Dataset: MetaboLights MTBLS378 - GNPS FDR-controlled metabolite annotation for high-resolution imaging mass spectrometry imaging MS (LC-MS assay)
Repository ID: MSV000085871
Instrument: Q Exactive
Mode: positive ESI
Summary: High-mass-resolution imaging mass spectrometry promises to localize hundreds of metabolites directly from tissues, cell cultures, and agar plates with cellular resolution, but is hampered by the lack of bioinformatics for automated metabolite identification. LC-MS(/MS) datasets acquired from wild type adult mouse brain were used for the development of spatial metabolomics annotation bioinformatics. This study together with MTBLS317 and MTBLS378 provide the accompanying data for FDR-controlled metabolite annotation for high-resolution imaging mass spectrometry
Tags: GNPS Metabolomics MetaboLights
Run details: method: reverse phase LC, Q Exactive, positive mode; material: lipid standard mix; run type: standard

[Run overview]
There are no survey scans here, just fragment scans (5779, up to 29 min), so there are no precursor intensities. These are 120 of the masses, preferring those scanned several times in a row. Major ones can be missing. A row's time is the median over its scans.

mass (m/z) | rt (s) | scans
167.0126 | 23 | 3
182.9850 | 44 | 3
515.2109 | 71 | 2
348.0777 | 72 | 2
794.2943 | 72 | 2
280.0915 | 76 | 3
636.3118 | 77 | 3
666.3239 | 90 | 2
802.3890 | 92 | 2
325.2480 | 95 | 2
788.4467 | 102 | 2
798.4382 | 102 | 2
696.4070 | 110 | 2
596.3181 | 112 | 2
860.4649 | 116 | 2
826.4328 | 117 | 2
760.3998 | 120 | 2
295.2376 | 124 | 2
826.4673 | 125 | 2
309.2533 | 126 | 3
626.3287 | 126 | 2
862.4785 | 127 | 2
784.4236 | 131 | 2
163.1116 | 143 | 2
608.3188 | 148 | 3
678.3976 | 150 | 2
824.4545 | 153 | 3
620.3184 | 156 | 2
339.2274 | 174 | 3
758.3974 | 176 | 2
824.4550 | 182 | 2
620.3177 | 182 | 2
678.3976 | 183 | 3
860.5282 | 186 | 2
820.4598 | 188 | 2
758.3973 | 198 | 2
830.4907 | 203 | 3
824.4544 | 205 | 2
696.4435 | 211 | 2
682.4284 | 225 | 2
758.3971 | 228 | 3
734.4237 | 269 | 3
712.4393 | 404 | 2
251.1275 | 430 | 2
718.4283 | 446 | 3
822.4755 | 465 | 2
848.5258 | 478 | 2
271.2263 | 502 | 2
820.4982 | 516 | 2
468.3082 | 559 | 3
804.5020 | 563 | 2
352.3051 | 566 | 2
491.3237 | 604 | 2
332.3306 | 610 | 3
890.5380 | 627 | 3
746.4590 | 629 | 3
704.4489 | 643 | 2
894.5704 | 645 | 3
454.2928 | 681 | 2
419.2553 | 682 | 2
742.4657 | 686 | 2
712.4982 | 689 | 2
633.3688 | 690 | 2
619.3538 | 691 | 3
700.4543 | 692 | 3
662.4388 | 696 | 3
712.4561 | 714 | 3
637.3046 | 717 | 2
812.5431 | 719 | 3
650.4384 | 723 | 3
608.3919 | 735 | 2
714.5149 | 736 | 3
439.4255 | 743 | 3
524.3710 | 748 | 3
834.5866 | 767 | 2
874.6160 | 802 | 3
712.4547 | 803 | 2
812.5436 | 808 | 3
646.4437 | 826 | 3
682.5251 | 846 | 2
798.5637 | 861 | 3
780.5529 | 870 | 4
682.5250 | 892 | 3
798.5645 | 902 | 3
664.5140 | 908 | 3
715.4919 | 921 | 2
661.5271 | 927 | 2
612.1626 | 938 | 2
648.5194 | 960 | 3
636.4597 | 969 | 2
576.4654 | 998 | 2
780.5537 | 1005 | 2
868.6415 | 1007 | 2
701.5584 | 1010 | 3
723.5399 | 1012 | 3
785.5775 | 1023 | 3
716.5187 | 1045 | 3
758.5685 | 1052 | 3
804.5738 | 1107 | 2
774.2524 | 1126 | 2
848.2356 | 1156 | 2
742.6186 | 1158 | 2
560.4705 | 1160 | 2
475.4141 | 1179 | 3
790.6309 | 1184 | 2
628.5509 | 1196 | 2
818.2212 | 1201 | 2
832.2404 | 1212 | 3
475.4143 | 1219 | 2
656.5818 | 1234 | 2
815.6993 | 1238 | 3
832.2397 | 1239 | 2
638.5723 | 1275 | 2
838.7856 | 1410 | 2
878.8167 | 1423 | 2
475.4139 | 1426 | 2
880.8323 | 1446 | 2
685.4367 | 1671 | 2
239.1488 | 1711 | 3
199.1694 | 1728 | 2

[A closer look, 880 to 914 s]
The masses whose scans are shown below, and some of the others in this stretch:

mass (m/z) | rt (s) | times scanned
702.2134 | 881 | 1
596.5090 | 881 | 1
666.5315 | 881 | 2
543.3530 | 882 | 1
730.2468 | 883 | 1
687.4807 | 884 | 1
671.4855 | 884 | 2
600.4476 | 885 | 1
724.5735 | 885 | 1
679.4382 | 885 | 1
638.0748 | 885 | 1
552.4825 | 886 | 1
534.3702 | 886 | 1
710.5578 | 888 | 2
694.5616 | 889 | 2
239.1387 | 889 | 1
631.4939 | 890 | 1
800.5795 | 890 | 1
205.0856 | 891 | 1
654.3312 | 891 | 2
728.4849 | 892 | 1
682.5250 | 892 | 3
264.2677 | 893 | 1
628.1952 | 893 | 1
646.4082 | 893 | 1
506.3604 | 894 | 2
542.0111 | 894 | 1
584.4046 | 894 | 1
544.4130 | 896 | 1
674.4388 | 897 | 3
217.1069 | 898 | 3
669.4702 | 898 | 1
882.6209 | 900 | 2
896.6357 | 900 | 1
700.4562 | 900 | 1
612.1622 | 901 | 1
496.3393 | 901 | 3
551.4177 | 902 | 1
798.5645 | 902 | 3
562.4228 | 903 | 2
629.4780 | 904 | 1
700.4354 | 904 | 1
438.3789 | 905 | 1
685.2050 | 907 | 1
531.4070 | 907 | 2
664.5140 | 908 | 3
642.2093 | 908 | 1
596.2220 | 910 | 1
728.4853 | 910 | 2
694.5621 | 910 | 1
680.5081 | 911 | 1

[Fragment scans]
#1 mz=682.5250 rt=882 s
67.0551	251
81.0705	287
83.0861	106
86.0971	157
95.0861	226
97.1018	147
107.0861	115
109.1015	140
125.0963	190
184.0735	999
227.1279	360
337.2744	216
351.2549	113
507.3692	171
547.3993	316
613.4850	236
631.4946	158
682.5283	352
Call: Fragments with one fitting formula: 125.0963 C8H13O+, 109.1015 C8H13+, 107.0861 C8H11+, 97.1018 C7H13+, 95.0861 C7H11+, 86.0971 C5H12N+, 83.0861 C6H11+, 81.0705 C6H9+, 67.0551 C5H7+.

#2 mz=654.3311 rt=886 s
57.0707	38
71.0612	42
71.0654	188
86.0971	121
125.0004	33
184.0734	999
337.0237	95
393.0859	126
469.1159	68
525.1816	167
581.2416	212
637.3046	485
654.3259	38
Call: Ion formula probably C33H54NO8P2+. A better scan would help confirm this. Estimated probability 0.76.
Annotated peaks:
525.1816: C25H35O8P2+

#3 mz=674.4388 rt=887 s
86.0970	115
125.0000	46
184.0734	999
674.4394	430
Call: Ion formula probably C35H65NO9P+. Estimated probability 0.90. Class: Glycerophospholipids.
Annotated peaks:
674.4394: precursor
86.0970: C5H12N+

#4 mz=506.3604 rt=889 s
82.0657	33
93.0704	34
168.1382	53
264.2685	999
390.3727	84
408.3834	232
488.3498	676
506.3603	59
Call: Composition C26H53NO6P+; not identified further.

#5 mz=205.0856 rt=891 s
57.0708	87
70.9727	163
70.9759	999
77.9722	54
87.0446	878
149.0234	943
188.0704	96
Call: Composition C12H13O3+; not identified further. Estimated probability 0.99.
Annotated peaks:
149.0234: C8H5O3+ (C4H8 lost)
87.0446: C4H7O2+
57.0708: C4H9+

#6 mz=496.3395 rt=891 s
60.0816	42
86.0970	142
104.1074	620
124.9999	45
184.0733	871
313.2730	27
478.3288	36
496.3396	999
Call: [M+H]+ of LPC 16:0, C24H50NO7P (rule-based lipid annotation). The spectrum gives chain length, not branching or attachment site.
Annotated peaks:
496.3396: precursor
104.1074: C5H14NO+
86.0970: C5H12N+
60.0816: C3H10N+

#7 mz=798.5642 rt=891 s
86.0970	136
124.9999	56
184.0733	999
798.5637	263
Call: Lipid PC 36:4;O (C44H80NO9P, [M+H]+); chains and positions are not fixed. Estimated probability 0.98.
Annotated peaks:
798.5637: precursor
86.0970: C5H12N+

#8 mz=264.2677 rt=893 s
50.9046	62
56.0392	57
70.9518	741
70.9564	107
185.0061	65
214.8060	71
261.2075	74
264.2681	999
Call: Ion formula probably C18H34N+. May be an in-source fragment.

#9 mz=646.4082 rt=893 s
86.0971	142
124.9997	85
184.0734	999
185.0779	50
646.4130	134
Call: Ion formula probably C33H61NO9P+.
Annotated peaks:
646.4130: precursor
86.0971: C5H12N+

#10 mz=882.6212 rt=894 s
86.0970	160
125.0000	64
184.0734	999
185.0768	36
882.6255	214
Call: Ion formula probably C49H89NO10P+.
Annotated peaks:
882.6255: precursor
86.0970: C5H12N+

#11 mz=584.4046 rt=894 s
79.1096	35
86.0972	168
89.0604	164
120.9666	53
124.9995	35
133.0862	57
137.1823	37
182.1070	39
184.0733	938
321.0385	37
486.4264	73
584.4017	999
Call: Fragments with one fitting formula: 133.0862 C6H13O3+, 89.0604 C4H9O2+, 86.0972 C5H12N+.

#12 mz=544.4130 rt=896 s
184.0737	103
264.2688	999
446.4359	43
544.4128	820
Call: Ion formula probably C30H59NO5P+. Estimated probability 0.74. Class: Sphingolipids.
Annotated peaks:
544.4128: precursor
446.4359: C30H56NO+ (H3PO4 lost)
264.2688: C18H34N+

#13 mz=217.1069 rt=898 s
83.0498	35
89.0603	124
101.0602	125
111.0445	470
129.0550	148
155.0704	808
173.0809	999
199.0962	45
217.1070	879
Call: Composition C10H17O5+; not identified further. May be an in-source fragment. Estimated probability 0.99.
Annotated peaks:
217.1070: precursor
173.0809: C8H13O4+ (C2H4O lost)
155.0704: C8H11O3+ (C2H6O2 lost)
129.0550: C6H9O3+ (C4H8O2 lost)
111.0445: C6H7O2+
101.0602: C5H9O2+
89.0603: C4H9O2+

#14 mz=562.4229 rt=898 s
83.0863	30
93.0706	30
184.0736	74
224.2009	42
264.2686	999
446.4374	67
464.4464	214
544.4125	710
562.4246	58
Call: Tentative: CerP 18:1;O2/12:0 (C30H60NO6P, [M+H]+). Double-bond positions are not determined. Class: ceramide phosphate.
Annotated peaks:
562.4246: precursor
264.2686: C18H34N+
224.2009: C14H26NO+

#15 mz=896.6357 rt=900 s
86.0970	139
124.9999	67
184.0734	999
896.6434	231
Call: Tentatively CCCCCc1oc(CCCCCCCCCCCCC(=O)OC(COC(=O)CCCCCCCC=CCC2OC2CCCCC)COP(=O)([O-])OCC[N+](C)(C)C)c(C)c1C or a related isomer (C50H90NO10P, [M+H]+). Estimated probability 0.51. Class: Glycerophospholipids.
Annotated peaks:
896.6434: precursor
86.0970: C5H12N+

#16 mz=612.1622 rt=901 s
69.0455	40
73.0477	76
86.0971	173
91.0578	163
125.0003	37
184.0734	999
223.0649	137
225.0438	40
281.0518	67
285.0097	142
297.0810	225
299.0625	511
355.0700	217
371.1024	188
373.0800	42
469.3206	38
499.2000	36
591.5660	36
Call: Likely siloxane background ion. Estimated probability 0.95.

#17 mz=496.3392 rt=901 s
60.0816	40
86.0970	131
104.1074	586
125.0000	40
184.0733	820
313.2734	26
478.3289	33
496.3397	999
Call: [M+H]+ of LPC 16:0, C24H50NO7P (rule-based lipid annotation).
Annotated peaks:
496.3397: precursor
104.1074: C5H14NO+
86.0970: C5H12N+
60.0816: C3H10N+

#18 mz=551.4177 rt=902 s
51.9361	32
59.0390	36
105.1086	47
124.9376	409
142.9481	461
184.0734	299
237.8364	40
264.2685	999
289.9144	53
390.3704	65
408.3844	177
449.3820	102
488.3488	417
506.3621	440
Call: Ion formula probably C28H60N2O6P+. This ion alone may not settle the call.

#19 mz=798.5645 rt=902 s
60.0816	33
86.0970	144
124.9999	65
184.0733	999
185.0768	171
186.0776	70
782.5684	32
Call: Lipid PC 36:4;O (C44H80NO9P, [M+H]+); chains and positions are not fixed. Estimated probability 0.95.
Annotated peaks:
86.0970: C5H12N+

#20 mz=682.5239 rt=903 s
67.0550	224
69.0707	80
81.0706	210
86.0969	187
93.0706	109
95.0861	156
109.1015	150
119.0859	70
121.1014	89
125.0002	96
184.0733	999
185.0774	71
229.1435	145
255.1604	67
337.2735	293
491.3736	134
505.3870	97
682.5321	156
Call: Fragments with one fitting formula: 121.1014 C9H13+, 119.0859 C9H11+, 109.1015 C8H13+, 95.0861 C7H11+, 93.0706 C7H9+, 86.0969 C5H12N+, 81.0706 C6H9+, 69.0707 C5H9+, 67.0550 C5H7+.

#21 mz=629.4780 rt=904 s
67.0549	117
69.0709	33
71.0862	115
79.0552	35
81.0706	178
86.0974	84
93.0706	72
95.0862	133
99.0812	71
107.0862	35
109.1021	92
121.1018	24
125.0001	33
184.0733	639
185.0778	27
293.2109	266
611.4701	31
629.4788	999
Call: Fragments with one fitting formula: 109.1021 C8H13+, 107.0862 C8H11+, 99.0812 C6H11O+, 95.0862 C7H11+, 93.0706 C7H9+, 86.0974 C5H12N+, 81.0706 C6H9+, 79.0552 C6H7+, 71.0862 C5H11+, 67.0549 C5H7+.

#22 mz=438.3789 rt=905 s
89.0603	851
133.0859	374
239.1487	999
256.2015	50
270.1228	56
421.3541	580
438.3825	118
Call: Ion C23H52NO6+, likely [M+NH4]+ of C23H48O6; structure open. Estimated probability 0.96. Class: Organooxygen compounds.
Possible structures for C23H48O6 [M+NH4]+ (probability):
2-[2-[2-[2-(2-tridecoxyethoxy)ethoxy]ethoxy]ethoxy]ethanol, CCCCCCCCCCCCCOCCOCCOCCOCCOCCO, p=16%
CCCCCCCCCCCC(C)OCCOCCOCCOCCOCCO (in silico), p=8%
CC(C)CC(C)CCCC(C)CCOCCOCCOCCOCCOCCO, p=3%
other, p=73%
Annotated peaks:
438.3825: precursor
421.3541: C23H49O6+ (NH3 lost)

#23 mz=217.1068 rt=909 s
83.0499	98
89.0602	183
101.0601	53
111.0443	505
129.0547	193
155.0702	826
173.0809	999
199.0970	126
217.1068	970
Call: Composition C10H17O5+; not identified further. May be an in-source fragment. Estimated probability 0.99.
Annotated peaks:
217.1068: precursor
199.0970: C10H15O4+ (H2O lost)
173.0809: C8H13O4+ (C2H4O lost)
155.0702: C8H11O3+ (C2H6O2 lost)
129.0547: C6H9O3+ (C4H8O2 lost)
111.0443: C6H7O2+
101.0601: C5H9O2+
89.0602: C4H9O2+
83.0499: C5H7O+

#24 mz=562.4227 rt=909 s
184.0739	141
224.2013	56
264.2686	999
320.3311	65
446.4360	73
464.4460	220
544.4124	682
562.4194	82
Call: A weak lead: CerP 30:1;O2, C30H60NO6P, [M+H]+.

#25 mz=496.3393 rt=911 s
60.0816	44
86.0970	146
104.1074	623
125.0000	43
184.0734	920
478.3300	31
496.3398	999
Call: lysophosphatidylcholine; LPC 16:0; C24H50NO7P; [M+H]+.
Annotated peaks:
496.3398: precursor
104.1074: C5H14NO+
86.0970: C5H12N+
60.0816: C3H10N+

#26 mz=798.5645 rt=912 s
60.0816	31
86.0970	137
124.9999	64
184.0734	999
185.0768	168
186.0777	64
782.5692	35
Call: Lipid PC 36:4;O (C44H80NO9P, [M+H]+); chains and positions are not fixed. Estimated probability 0.95.
Annotated peaks:
86.0970: C5H12N+

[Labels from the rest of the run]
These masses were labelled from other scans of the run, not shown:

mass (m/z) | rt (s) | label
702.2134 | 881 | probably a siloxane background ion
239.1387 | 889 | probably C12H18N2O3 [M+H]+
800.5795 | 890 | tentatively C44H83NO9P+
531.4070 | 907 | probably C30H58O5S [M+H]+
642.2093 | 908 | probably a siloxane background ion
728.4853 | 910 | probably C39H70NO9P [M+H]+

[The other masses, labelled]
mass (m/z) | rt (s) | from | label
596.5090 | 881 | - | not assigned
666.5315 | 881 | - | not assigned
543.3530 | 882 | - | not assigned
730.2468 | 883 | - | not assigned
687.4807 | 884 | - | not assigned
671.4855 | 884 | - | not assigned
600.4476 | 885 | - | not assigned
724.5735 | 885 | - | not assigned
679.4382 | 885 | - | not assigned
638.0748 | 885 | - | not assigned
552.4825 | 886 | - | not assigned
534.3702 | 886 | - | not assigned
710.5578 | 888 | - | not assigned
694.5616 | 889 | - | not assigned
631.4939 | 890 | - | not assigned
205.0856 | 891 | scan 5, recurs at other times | C12H13O3+ (perhaps background, or a peak's tail)
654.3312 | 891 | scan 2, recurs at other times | tentatively C33H54NO8P2+ (perhaps background, or a peak's tail)
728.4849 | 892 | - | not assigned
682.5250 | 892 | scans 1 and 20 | not assigned
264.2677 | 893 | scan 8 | tentatively C18H34N+
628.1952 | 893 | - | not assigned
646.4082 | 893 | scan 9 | tentatively C33H61NO9P+
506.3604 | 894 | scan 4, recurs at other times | probably C26H53NO6P+ (perhaps background, or a peak's tail)
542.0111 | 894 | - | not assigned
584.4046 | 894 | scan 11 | not assigned
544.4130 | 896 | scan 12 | tentatively C30H59NO5P+
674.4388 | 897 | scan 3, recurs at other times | tentatively C35H65NO9P+ (perhaps background, or a peak's tail)
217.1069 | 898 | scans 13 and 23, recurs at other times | C10H17O5+ (perhaps background, or a peak's tail)
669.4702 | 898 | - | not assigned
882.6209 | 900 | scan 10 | tentatively C49H89NO10P+
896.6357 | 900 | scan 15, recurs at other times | tentatively CCCCCc1oc(CCCCCCCCCCCCC(=O)OC(COC(=O)CCCCCCCC=CCC2OC2CCCCC)COP(=O)([O-])OCC[N+](C)(C)C)c(C)c1C or an isomer, C50H90NO10P [M+H]+ (perhaps background, or a peak's tail)
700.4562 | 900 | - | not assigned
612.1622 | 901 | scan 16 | probably a siloxane background ion
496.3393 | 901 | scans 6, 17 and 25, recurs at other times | LPC 16:0, C24H50NO7P [M+H]+ (perhaps background, or a peak's tail)
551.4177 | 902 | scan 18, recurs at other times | tentatively C28H60N2O6P+ (perhaps background, or a peak's tail)
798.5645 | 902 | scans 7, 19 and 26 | PC 36:4;O, C44H80NO9P [M+H]+
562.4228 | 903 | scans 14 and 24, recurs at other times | tentatively CerP 18:1;O2/12:0 or an isomer, C30H60NO6P [M+H]+, often an added standard (perhaps background, or a peak's tail)
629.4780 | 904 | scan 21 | not assigned
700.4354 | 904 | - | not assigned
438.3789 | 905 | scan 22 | probably C23H48O6 [M+NH4]+
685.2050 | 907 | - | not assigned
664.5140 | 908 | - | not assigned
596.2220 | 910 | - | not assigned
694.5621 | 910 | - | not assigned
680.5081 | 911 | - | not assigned